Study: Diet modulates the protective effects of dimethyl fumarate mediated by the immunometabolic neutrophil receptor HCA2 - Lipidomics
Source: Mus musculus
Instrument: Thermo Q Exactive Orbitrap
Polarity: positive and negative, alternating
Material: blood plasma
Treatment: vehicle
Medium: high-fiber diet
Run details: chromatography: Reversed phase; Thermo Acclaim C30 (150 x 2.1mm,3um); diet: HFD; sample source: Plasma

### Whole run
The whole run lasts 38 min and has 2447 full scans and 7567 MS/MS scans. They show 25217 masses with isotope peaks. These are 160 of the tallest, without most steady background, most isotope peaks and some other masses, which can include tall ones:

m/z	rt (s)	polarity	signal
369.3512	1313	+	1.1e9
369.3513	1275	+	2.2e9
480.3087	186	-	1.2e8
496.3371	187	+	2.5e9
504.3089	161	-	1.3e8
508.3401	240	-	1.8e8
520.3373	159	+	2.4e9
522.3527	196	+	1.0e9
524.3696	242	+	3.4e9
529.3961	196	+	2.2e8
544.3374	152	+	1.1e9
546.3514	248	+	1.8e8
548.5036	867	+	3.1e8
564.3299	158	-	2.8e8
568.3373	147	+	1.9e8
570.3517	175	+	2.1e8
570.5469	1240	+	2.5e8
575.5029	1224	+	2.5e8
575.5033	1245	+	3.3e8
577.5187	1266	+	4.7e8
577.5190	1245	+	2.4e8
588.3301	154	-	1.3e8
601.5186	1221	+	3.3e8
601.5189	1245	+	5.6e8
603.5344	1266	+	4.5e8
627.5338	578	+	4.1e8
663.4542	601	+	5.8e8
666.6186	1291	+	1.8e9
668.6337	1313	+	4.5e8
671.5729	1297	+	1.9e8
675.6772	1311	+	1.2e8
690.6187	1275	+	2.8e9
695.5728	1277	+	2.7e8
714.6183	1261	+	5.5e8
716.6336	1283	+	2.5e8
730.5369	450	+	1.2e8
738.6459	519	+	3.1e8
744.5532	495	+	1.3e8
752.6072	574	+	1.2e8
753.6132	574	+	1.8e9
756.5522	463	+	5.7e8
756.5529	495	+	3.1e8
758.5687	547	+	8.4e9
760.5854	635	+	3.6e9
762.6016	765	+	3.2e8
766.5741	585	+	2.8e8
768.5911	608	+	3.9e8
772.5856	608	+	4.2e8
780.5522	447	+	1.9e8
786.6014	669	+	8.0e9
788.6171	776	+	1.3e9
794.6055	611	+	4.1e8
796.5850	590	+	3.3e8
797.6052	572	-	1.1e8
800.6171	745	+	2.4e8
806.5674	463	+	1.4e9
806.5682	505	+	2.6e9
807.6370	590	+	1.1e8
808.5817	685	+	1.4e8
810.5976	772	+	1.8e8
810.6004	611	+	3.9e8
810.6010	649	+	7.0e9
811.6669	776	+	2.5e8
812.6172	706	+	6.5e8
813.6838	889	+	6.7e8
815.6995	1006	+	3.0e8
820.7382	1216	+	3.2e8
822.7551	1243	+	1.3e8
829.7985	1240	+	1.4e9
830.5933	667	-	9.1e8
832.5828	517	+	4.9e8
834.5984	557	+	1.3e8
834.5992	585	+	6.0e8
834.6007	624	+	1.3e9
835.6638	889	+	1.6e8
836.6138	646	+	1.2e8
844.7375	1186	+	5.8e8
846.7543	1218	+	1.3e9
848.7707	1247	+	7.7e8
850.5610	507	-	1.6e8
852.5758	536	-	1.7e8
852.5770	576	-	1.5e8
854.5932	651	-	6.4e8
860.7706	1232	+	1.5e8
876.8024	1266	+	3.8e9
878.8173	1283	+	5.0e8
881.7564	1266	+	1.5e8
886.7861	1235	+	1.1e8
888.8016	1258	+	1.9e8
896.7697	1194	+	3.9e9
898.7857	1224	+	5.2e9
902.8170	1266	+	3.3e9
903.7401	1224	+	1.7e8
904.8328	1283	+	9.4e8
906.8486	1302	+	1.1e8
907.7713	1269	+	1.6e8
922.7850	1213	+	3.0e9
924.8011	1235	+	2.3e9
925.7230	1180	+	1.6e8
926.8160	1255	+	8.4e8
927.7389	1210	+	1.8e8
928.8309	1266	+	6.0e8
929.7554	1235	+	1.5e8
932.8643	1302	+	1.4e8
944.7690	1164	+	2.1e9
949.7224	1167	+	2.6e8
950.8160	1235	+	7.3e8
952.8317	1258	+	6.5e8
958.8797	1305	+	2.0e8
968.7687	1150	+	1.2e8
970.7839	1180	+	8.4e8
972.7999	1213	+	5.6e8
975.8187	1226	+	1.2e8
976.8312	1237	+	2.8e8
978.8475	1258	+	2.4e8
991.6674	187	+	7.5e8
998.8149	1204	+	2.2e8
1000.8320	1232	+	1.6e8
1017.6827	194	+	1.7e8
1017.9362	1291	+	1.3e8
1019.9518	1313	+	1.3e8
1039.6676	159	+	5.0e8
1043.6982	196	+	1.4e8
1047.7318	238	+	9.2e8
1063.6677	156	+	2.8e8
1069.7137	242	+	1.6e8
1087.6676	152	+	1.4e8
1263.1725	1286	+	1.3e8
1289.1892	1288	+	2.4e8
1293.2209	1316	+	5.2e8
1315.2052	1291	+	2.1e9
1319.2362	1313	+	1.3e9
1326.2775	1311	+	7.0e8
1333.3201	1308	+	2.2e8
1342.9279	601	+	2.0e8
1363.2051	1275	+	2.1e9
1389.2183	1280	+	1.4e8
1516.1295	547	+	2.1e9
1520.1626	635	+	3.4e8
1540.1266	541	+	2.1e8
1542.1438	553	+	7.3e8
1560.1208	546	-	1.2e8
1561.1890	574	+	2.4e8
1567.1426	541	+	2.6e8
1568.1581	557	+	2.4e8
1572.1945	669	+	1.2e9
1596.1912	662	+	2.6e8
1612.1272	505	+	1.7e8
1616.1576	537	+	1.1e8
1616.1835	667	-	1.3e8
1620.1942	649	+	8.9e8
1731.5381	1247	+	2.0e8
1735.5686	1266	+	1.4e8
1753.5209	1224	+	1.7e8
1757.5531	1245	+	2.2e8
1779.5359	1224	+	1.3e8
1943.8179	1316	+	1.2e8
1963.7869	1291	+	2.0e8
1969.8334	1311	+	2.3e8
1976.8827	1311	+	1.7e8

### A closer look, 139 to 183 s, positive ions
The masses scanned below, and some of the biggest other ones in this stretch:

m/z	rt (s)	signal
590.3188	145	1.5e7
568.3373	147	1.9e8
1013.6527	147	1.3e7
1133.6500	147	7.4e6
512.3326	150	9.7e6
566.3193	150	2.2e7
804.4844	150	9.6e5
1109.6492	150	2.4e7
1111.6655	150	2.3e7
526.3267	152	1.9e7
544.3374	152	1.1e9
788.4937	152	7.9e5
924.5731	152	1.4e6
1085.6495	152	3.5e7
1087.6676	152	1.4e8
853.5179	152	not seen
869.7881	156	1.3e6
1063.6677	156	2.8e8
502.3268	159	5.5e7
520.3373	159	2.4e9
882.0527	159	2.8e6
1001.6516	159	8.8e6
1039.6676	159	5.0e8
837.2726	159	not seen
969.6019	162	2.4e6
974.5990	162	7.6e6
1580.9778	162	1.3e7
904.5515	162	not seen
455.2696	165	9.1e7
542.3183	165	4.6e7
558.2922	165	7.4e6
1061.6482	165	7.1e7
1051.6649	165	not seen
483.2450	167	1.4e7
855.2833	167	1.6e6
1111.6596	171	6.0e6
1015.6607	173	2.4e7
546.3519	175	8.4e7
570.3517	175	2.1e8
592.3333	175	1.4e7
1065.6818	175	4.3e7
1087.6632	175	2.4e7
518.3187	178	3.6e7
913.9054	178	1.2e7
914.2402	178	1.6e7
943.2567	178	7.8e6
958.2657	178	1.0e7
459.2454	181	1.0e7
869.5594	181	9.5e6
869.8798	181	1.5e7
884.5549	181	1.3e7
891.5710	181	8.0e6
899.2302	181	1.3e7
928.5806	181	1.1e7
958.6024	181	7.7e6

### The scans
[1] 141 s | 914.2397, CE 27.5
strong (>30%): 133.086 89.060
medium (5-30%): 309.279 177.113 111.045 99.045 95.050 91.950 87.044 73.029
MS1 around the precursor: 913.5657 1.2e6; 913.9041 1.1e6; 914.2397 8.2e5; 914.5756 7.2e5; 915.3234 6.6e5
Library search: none. No formula scored well. Low-mass fragments fit 111.045 C6H7O2+, 89.060 C4H9O2+, 87.044 C4H7O2+, 73.029 C3H5O2+. Commonly read as 89.060 (polyethylene glycol unit), though other structures fit. The spectrum may be mixed.

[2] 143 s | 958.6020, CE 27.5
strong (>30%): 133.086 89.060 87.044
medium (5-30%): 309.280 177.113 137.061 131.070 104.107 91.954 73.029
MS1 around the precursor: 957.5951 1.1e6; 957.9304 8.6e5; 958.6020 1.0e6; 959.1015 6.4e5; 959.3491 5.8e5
Best ion formula, uncertain: C44H92N2NaO14P2+. What was isolated is the M+1 isotope of that ion. Confidence 0.84. The spectrum may be mixed.

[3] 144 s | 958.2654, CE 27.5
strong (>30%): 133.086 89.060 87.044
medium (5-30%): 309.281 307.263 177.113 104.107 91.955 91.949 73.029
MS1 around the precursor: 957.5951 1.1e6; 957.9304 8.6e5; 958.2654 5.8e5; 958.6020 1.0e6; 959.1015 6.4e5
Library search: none. No formula scored well. Low-mass fragments fit 104.107 C5H14NO+, 89.060 C4H9O2+, 87.044 C4H7O2+, 73.029 C3H5O2+. Commonly read as 89.060 (polyethylene glycol unit), though other structures fit. The spectrum may be mixed.

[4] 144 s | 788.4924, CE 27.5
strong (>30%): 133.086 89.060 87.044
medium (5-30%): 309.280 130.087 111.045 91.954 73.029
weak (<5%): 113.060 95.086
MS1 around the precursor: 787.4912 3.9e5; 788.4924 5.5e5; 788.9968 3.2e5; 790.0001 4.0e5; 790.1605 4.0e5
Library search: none. No formula scored well. Low-mass fragments fit 89.060 C4H9O2+, 87.044 C4H7O2+, 73.029 C3H5O2+. Commonly read as 89.060 (polyethylene glycol unit), though other structures fit.

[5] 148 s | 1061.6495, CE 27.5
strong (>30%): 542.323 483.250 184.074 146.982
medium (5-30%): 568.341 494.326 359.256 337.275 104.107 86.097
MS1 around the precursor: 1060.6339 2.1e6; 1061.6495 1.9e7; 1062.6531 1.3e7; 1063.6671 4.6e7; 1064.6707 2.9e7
Best ion formula, uncertain: C52H100N2NaO14P2+. Confidence 0.57.
Assigned peaks:
86.097: C5H12N+
104.107: C5H14NO+
146.982: C2H5NaO4P+

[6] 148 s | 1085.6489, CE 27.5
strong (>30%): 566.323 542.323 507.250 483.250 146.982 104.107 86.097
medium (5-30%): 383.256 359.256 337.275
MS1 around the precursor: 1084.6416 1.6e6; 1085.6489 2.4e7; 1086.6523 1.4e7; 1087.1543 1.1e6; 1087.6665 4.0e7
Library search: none. No formula scored well. Low-mass fragments fit 104.107 C5H14NO+, 86.097 C5H12N+. Commonly read as 104.107 (choline), though other structures fit.

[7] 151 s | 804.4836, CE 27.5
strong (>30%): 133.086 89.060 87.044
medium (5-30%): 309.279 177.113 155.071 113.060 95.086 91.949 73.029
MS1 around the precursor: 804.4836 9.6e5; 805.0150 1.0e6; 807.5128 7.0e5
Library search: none. No formula scored well. Low-mass fragments fit 95.086 C7H11+, 89.060 C4H9O2+, 87.044 C4H7O2+, 73.029 C3H5O2+. Commonly read as 89.060 (polyethylene glycol unit), though other structures fit.

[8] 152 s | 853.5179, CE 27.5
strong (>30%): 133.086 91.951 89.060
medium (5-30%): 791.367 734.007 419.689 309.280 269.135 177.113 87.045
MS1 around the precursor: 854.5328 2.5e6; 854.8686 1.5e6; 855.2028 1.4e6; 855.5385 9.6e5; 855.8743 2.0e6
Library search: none. No formula scored well. Low-mass fragments fit 89.060 C4H9O2+, 87.045 C4H7O2+. Commonly read as 89.060 (polyethylene glycol unit), though other structures fit.

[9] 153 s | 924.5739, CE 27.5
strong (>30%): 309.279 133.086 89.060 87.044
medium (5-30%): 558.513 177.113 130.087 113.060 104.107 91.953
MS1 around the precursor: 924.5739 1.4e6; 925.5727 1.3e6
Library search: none. No formula scored well. Low-mass fragments fit 104.107 C5H14NO+, 89.060 C4H9O2+, 87.044 C4H7O2+. Commonly read as 89.060 (polyethylene glycol unit), though other structures fit.

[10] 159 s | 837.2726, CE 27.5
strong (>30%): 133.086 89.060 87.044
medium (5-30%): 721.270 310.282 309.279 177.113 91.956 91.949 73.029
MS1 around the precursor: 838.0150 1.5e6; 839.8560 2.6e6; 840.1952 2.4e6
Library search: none. No formula scored well. Low-mass fragments fit 89.060 C4H9O2+, 87.044 C4H7O2+, 73.029 C3H5O2+. Commonly read as 89.060 (polyethylene glycol unit), though other structures fit.

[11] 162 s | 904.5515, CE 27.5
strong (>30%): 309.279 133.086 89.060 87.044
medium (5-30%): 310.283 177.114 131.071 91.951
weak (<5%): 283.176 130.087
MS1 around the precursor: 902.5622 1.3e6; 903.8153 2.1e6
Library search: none. No formula scored well. Low-mass fragments fit 89.060 C4H9O2+, 87.044 C4H7O2+. Commonly read as 89.060 (polyethylene glycol unit), though other structures fit.

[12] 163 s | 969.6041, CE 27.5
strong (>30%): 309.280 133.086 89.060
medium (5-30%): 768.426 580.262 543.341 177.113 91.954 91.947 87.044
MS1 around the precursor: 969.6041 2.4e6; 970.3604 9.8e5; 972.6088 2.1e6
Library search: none. No formula scored well. Low-mass fragments fit 89.060 C4H9O2+, 87.044 C4H7O2+. Commonly read as 89.060 (polyethylene glycol unit), though other structures fit.

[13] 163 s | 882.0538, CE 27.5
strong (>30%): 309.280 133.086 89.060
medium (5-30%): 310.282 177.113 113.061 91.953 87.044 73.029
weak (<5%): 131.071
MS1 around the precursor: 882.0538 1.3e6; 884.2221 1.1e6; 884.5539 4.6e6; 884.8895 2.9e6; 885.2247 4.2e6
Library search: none. No formula scored well. Low-mass fragments fit 113.061 C6H9O2+, 89.060 C4H9O2+, 87.044 C4H7O2+, 73.029 C3H5O2+. Commonly read as 89.060 (polyethylene glycol unit), though other structures fit.

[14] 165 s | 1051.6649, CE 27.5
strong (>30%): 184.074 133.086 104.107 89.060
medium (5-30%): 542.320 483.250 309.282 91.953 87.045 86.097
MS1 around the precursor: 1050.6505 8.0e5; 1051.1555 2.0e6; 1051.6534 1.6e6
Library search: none. No formula scored well. Low-mass fragments fit 104.107 C5H14NO+, 89.060 C4H9O2+, 87.045 C4H7O2+, 86.097 C5H12N+. Commonly read as 104.107 (choline), 89.060 (polyethylene glycol unit), though other structures fit.

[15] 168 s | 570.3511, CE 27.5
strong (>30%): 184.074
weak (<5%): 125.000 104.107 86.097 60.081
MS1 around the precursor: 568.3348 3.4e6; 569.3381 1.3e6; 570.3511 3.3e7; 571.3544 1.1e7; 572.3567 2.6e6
Composition C30H53NO7P+; not identified further. Confidence 1.00.
Assigned peaks:
86.097: C5H12N+
104.107: C5H14NO+
184.074: C5H15NO4P+

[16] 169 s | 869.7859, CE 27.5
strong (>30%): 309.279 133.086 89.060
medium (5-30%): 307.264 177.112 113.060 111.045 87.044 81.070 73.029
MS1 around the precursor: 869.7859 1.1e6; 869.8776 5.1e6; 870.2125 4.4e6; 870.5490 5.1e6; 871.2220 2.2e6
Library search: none. No formula scored well. Low-mass fragments fit 89.060 C4H9O2+, 87.044 C4H7O2+, 81.070 C6H9+, 73.029 C3H5O2+. Commonly read as 89.060 (polyethylene glycol unit), though other structures fit. The spectrum may be mixed.

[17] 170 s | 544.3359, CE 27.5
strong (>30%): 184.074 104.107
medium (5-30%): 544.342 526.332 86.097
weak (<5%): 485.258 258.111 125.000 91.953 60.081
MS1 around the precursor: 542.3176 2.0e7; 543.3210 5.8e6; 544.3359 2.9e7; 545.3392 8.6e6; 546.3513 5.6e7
[M+H]+ of LPC 20:4, C28H50NO7P. Confidence 0.93.
Assigned peaks:
86.097: C5H12N+
104.107: C5H14NO+
184.074: C5H15NO4P+
526.332: C28H49NO6P+ loss of H2O
544.342: precursor

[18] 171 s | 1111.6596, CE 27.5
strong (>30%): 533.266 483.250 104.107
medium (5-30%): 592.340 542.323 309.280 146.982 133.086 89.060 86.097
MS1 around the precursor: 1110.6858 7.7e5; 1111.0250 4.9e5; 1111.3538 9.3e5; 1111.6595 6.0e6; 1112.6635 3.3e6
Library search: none. No formula scored well. Low-mass fragments fit 104.107 C5H14NO+, 89.060 C4H9O2+, 86.097 C5H12N+. Commonly read as 104.107 (choline), 89.060 (polyethylene glycol unit), though other structures fit.

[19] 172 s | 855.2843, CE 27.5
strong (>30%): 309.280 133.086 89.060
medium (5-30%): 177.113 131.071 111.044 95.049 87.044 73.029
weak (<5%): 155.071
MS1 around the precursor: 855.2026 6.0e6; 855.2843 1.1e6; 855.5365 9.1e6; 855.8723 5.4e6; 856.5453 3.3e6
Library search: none. No formula scored well. Low-mass fragments fit 89.060 C4H9O2+, 87.044 C4H7O2+, 73.029 C3H5O2+. Commonly read as 89.060 (polyethylene glycol unit), though other structures fit. The spectrum may be mixed.

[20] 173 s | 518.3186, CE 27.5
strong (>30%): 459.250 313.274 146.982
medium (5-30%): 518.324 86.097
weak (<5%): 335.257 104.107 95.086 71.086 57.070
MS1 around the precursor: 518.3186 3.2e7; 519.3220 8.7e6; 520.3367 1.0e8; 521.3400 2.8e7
Composition C24H50NNaO7P+; not identified further. Confidence 1.00. Class: Glycerophospholipids.
Assigned peaks:
86.097: C5H12N+
146.982: C2H5NaO4P+
313.274: C19H37O3+
459.250: C21H41NaO7P+ loss of C3H9N
518.324: precursor

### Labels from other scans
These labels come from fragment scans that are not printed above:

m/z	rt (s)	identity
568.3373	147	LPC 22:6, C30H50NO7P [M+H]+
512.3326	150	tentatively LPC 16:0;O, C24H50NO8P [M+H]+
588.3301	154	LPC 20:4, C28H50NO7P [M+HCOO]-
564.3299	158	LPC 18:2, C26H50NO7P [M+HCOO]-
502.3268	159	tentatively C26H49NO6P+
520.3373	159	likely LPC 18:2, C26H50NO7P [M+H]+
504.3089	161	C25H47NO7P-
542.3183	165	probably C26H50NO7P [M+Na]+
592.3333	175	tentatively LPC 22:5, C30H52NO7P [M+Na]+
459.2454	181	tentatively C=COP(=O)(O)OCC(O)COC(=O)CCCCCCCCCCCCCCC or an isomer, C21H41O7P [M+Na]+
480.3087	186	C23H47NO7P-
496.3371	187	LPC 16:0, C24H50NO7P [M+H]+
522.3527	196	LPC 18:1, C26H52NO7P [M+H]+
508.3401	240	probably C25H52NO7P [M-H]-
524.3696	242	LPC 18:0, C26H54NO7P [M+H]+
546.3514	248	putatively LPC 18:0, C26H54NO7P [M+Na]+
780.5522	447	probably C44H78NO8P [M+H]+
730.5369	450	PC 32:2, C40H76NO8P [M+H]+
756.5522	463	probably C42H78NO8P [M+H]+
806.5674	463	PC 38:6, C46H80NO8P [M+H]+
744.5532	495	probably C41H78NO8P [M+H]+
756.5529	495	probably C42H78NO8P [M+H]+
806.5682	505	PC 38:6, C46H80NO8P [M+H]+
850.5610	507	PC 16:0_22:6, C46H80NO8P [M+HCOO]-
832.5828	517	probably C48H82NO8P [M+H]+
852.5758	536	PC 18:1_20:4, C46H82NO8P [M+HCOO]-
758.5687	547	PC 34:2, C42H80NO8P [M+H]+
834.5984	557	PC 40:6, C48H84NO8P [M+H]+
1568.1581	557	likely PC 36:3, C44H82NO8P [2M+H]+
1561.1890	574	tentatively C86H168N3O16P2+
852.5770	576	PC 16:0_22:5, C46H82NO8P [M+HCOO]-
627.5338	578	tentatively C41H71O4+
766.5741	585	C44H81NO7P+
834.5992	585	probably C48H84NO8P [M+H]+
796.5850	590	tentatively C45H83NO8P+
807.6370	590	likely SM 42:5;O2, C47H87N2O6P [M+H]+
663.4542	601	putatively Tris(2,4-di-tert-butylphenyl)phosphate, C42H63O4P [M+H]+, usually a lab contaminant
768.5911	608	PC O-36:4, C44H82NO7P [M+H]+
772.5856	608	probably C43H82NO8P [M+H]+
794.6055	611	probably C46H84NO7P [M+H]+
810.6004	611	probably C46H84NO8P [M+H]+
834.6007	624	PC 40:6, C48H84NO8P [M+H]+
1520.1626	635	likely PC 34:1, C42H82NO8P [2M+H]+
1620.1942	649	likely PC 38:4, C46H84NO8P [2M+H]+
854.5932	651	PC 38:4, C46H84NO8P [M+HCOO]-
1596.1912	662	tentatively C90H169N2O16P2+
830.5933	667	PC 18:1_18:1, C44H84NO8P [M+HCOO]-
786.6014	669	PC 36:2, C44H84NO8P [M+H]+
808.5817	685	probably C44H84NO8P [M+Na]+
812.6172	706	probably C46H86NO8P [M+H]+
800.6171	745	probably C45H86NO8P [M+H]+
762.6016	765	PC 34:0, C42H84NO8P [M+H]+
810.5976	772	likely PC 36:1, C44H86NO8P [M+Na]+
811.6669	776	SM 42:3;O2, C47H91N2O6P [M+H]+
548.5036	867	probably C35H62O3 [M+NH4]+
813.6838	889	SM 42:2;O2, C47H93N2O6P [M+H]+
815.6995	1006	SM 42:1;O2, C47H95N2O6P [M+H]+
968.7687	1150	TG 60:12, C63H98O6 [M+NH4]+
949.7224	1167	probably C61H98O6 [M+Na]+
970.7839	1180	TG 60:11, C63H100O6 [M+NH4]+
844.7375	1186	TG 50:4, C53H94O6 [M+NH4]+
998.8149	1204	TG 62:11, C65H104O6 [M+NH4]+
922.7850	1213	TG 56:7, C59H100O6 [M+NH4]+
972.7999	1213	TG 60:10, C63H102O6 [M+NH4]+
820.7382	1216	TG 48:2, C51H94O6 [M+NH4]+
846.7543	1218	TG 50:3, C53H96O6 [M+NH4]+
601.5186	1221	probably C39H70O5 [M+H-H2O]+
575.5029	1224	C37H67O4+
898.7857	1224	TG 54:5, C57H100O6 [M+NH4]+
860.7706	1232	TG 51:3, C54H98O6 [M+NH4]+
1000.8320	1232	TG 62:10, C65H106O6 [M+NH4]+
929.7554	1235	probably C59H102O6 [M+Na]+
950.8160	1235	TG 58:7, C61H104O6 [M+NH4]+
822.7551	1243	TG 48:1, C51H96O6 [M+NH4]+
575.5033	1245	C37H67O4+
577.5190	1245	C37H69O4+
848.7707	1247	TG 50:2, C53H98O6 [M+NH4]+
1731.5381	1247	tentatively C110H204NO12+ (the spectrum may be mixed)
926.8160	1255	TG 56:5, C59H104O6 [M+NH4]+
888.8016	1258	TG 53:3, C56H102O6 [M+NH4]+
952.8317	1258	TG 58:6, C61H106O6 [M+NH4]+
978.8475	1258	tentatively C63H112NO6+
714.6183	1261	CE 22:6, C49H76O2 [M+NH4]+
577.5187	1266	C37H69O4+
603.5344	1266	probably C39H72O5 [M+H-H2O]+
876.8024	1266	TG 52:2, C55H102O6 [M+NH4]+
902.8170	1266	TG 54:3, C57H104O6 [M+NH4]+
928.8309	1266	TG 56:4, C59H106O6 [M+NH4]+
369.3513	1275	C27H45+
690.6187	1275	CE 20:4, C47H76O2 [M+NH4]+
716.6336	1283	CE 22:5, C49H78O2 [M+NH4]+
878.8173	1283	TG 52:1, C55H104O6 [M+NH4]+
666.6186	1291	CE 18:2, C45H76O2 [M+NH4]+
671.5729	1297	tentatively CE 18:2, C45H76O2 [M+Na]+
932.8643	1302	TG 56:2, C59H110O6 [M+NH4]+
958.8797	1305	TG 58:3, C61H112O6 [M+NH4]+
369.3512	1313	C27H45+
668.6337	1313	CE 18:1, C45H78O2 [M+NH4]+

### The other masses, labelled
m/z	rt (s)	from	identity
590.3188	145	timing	probably [M+Na]+ of the molecule that gives 568.3373 (LPC 22:6)
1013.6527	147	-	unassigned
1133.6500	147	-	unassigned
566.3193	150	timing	probably [M+Na]+ of the molecule that gives 544.3374 (LPC 20:4)
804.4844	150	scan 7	unassigned
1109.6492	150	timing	probably [2M+Na]+ of the molecule that gives 544.3374 (LPC 20:4)
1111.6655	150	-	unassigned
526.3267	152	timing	probably [M+H-H2O]+ of the molecule that gives 544.3374 (LPC 20:4)
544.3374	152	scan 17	LPC 20:4, C28H50NO7P [M+H]+
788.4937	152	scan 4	unassigned
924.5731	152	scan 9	unassigned
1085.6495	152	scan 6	unassigned
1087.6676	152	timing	probably [2M+H]+ of the molecule that gives 544.3374 (LPC 20:4)
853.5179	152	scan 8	unassigned
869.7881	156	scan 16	unassigned
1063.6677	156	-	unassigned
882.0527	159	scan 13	unassigned
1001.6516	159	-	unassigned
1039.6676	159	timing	probably [2M+H]+ of the molecule that gives 520.3373 (likely LPC 18:2)
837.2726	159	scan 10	unassigned
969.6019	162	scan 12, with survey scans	probably an isotope peak of 969.0968
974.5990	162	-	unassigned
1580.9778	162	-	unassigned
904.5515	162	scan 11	unassigned
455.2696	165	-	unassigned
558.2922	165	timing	probably [M+K]+ of the molecule that gives 542.3183 (C26H50NO7P)
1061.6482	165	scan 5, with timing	probably [2M+Na]+ of the molecule that gives 542.3183 (C26H50NO7P)
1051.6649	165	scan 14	unassigned
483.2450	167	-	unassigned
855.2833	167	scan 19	unassigned
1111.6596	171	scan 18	unassigned
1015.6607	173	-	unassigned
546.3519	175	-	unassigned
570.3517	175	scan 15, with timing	probably [M+H]+ of the molecule that gives 592.3333 (tentatively LPC 22:5)
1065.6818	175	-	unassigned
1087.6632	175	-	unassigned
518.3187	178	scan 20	C24H50NNaO7P+
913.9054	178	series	likely an ethoxylated polymer, one of a series 44.026 Da apart in neutral mass
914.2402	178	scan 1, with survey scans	probably an isotope peak of 913.9054
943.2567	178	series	likely an ethoxylated polymer, one of a series 44.026 Da apart in neutral mass
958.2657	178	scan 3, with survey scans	probably an isotope peak of 957.9313
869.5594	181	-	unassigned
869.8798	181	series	likely an ethoxylated polymer, one of a series 44.026 Da apart in neutral mass
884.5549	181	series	likely an ethoxylated polymer, one of a series 44.026 Da apart in neutral mass
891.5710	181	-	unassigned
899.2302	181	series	likely an ethoxylated polymer, one of a series 44.026 Da apart in neutral mass
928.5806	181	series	likely an ethoxylated polymer, one of a series 44.026 Da apart in neutral mass
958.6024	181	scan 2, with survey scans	probably an isotope peak of 957.9313
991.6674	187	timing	probably [2M+H]+ of the molecule that gives 496.3371 (LPC 16:0)
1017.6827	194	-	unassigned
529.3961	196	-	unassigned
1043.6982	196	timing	probably [2M+H]+ of the molecule that gives 522.3527 (LPC 18:1)
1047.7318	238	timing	probably [2M+H]+ of the molecule that gives 524.3696 (LPC 18:0)
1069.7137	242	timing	probably [2M+Na]+ of the molecule that gives 524.3696 (LPC 18:0)
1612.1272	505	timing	probably [2M+H]+ of the molecule that gives 806.5682 (PC 38:6)
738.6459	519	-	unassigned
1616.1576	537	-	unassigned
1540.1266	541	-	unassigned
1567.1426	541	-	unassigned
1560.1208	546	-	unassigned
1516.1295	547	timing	probably [2M+H]+ of the molecule that gives 758.5687 (PC 34:2)
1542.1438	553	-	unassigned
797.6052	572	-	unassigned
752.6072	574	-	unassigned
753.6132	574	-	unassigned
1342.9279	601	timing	probably [2M+NH4]+ of the molecule that gives 663.4542 (putatively Tris(2,4-di-tert-butylphenyl)phosphate), usually a lab contaminant
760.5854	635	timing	probably [M+H]+ of the molecule that gives 1520.1626 (likely PC 34:1)
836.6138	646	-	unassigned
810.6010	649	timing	probably [M+H]+ of the molecule that gives 1620.1942 (likely PC 38:4)
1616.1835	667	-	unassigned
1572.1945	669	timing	probably [2M+H]+ of the molecule that gives 786.6014 (PC 36:2)
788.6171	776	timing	probably [M+H]+ of the molecule that gives 810.5976 (likely PC 36:1)
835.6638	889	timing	probably [M+Na]+ of the molecule that gives 813.6838 (SM 42:2;O2)
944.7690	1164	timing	probably [M+NH4]+ of the molecule that gives 949.7224 (C61H98O6)
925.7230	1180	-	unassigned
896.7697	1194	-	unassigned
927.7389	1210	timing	probably [M+Na]+ of the molecule that gives 922.7850 (TG 56:7)
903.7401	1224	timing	probably [M+Na]+ of the molecule that gives 898.7857 (TG 54:5)
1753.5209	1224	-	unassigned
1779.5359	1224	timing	probably [2M+NH4]+ of the molecule that gives 898.7857 (TG 54:5)
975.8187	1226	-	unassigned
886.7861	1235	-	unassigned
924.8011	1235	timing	probably [M+NH4]+ of the molecule that gives 929.7554 (C59H102O6)
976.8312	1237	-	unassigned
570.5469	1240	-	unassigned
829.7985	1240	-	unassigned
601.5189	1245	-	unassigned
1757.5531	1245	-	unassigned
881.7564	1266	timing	probably [M+Na]+ of the molecule that gives 876.8024 (TG 52:2)
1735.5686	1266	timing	probably [2M+NH4]+ of the molecule that gives 876.8024 (TG 52:2)
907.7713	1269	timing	probably [M+Na]+ of the molecule that gives 902.8170 (TG 54:3)
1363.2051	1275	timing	probably [2M+NH4]+ of the molecule that gives 690.6187 (CE 20:4)
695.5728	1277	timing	probably [M+Na]+ of the molecule that gives 690.6187 (CE 20:4)
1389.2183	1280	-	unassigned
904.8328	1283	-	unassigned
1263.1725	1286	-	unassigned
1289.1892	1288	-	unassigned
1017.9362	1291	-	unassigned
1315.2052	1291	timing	probably [2M+NH4]+ of the molecule that gives 666.6186 (CE 18:2)
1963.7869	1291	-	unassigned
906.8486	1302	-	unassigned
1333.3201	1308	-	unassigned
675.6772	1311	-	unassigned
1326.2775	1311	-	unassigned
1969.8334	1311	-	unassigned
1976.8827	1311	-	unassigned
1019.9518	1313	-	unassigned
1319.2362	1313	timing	probably [2M+NH4]+ of the molecule that gives 668.6337 (CE 18:1)
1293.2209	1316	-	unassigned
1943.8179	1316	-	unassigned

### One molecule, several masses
- At 147 s, 2 masses probably come from one molecule, LPC 22:6 (C30H50NO7P): 568.3373 [M+H]+ and 590.3188 [M+Na]+.
- At 152 s, 5 masses probably come from one molecule, LPC 20:4 (C28H50NO7P): 544.3374 [M+H]+, 566.3193 [M+Na]+, 526.3267 [M+H-H2O]+, 1087.6676 [2M+H]+ and 1109.6492 [2M+Na]+.
- At 159 s, 2 masses probably come from one molecule, likely LPC 18:2 (C26H50NO7P): 520.3373 [M+H]+ and 1039.6676 [2M+H]+.
- At 165 s, 3 masses probably come from one molecule, C26H50NO7P: 542.3183 [M+Na]+, 558.2922 [M+K]+ and 1061.6482 [2M+Na]+.
- At 175 s, 2 masses probably come from one molecule, tentatively LPC 22:5 (C30H52NO7P): 592.3333 [M+Na]+ and 570.3517 [M+H]+.
- At 187 s, 2 masses probably come from one molecule, LPC 16:0 (C24H50NO7P): 496.3371 [M+H]+ and 991.6674 [2M+H]+.
- At 196 s, 2 masses probably come from one molecule, LPC 18:1 (C26H52NO7P): 522.3527 [M+H]+ and 1043.6982 [2M+H]+.
- At 242 s, 3 masses probably come from one molecule, LPC 18:0 (C26H54NO7P): 524.3696 [M+H]+, 1047.7318 [2M+H]+ and 1069.7137 [2M+Na]+.
- At 505 s, 2 masses probably come from one molecule, PC 38:6 (C46H80NO8P): 806.5682 [M+H]+ and 1612.1272 [2M+H]+.
- At 547 s, 2 masses probably come from one molecule, PC 34:2 (C42H80NO8P): 758.5687 [M+H]+ and 1516.1295 [2M+H]+.
- At 601 s, 2 masses probably come from one molecule, putatively Tris(2,4-di-tert-butylphenyl)phosphate (C42H63O4P), usually a lab contaminant: 663.4542 [M+H]+ and 1342.9279 [2M+NH4]+.
- At 635 s, 2 masses probably come from one molecule, likely PC 34:1 (C42H82NO8P): 1520.1626 [2M+H]+ and 760.5854 [M+H]+.
- At 649 s, 2 masses probably come from one molecule, likely PC 38:4 (C46H84NO8P): 1620.1942 [2M+H]+ and 810.6010 [M+H]+.
- At 669 s, 2 masses probably come from one molecule, PC 36:2 (C44H84NO8P): 786.6014 [M+H]+ and 1572.1945 [2M+H]+.
- At 772 s, 2 masses probably come from one molecule, likely PC 36:1 (C44H86NO8P): 810.5976 [M+Na]+ and 788.6171 [M+H]+.
- At 889 s, 2 masses probably come from one molecule, SM 42:2;O2 (C47H93N2O6P): 813.6838 [M+H]+ and 835.6638 [M+Na]+.
- At 1167 s, 2 masses probably come from one molecule, C61H98O6: 949.7224 [M+Na]+ and 944.7690 [M+NH4]+.
- At 1213 s, 2 masses probably come from one molecule, TG 56:7 (C59H100O6): 922.7850 [M+NH4]+ and 927.7389 [M+Na]+.
- At 1224 s, 3 masses probably come from one molecule, TG 54:5 (C57H100O6): 898.7857 [M+NH4]+, 903.7401 [M+Na]+ and 1779.5359 [2M+NH4]+.
- At 1235 s, 2 masses probably come from one molecule, C59H102O6: 929.7554 [M+Na]+ and 924.8011 [M+NH4]+.
- At 1266 s, 3 masses probably come from one molecule, TG 52:2 (C55H102O6): 876.8024 [M+NH4]+, 881.7564 [M+Na]+ and 1735.5686 [2M+NH4]+.
- At 1266 s, 2 masses probably come from one molecule, TG 54:3 (C57H104O6): 902.8170 [M+NH4]+ and 907.7713 [M+Na]+.
- At 1275 s, 3 masses probably come from one molecule, CE 20:4 (C47H76O2): 690.6187 [M+NH4]+, 695.5728 [M+Na]+ and 1363.2051 [2M+NH4]+.
- At 1291 s, 2 masses probably come from one molecule, CE 18:2 (C45H76O2): 666.6186 [M+NH4]+ and 1315.2052 [2M+NH4]+.
- At 1313 s, 2 masses probably come from one molecule, CE 18:1 (C45H78O2): 668.6337 [M+NH4]+ and 1319.2362 [2M+NH4]+.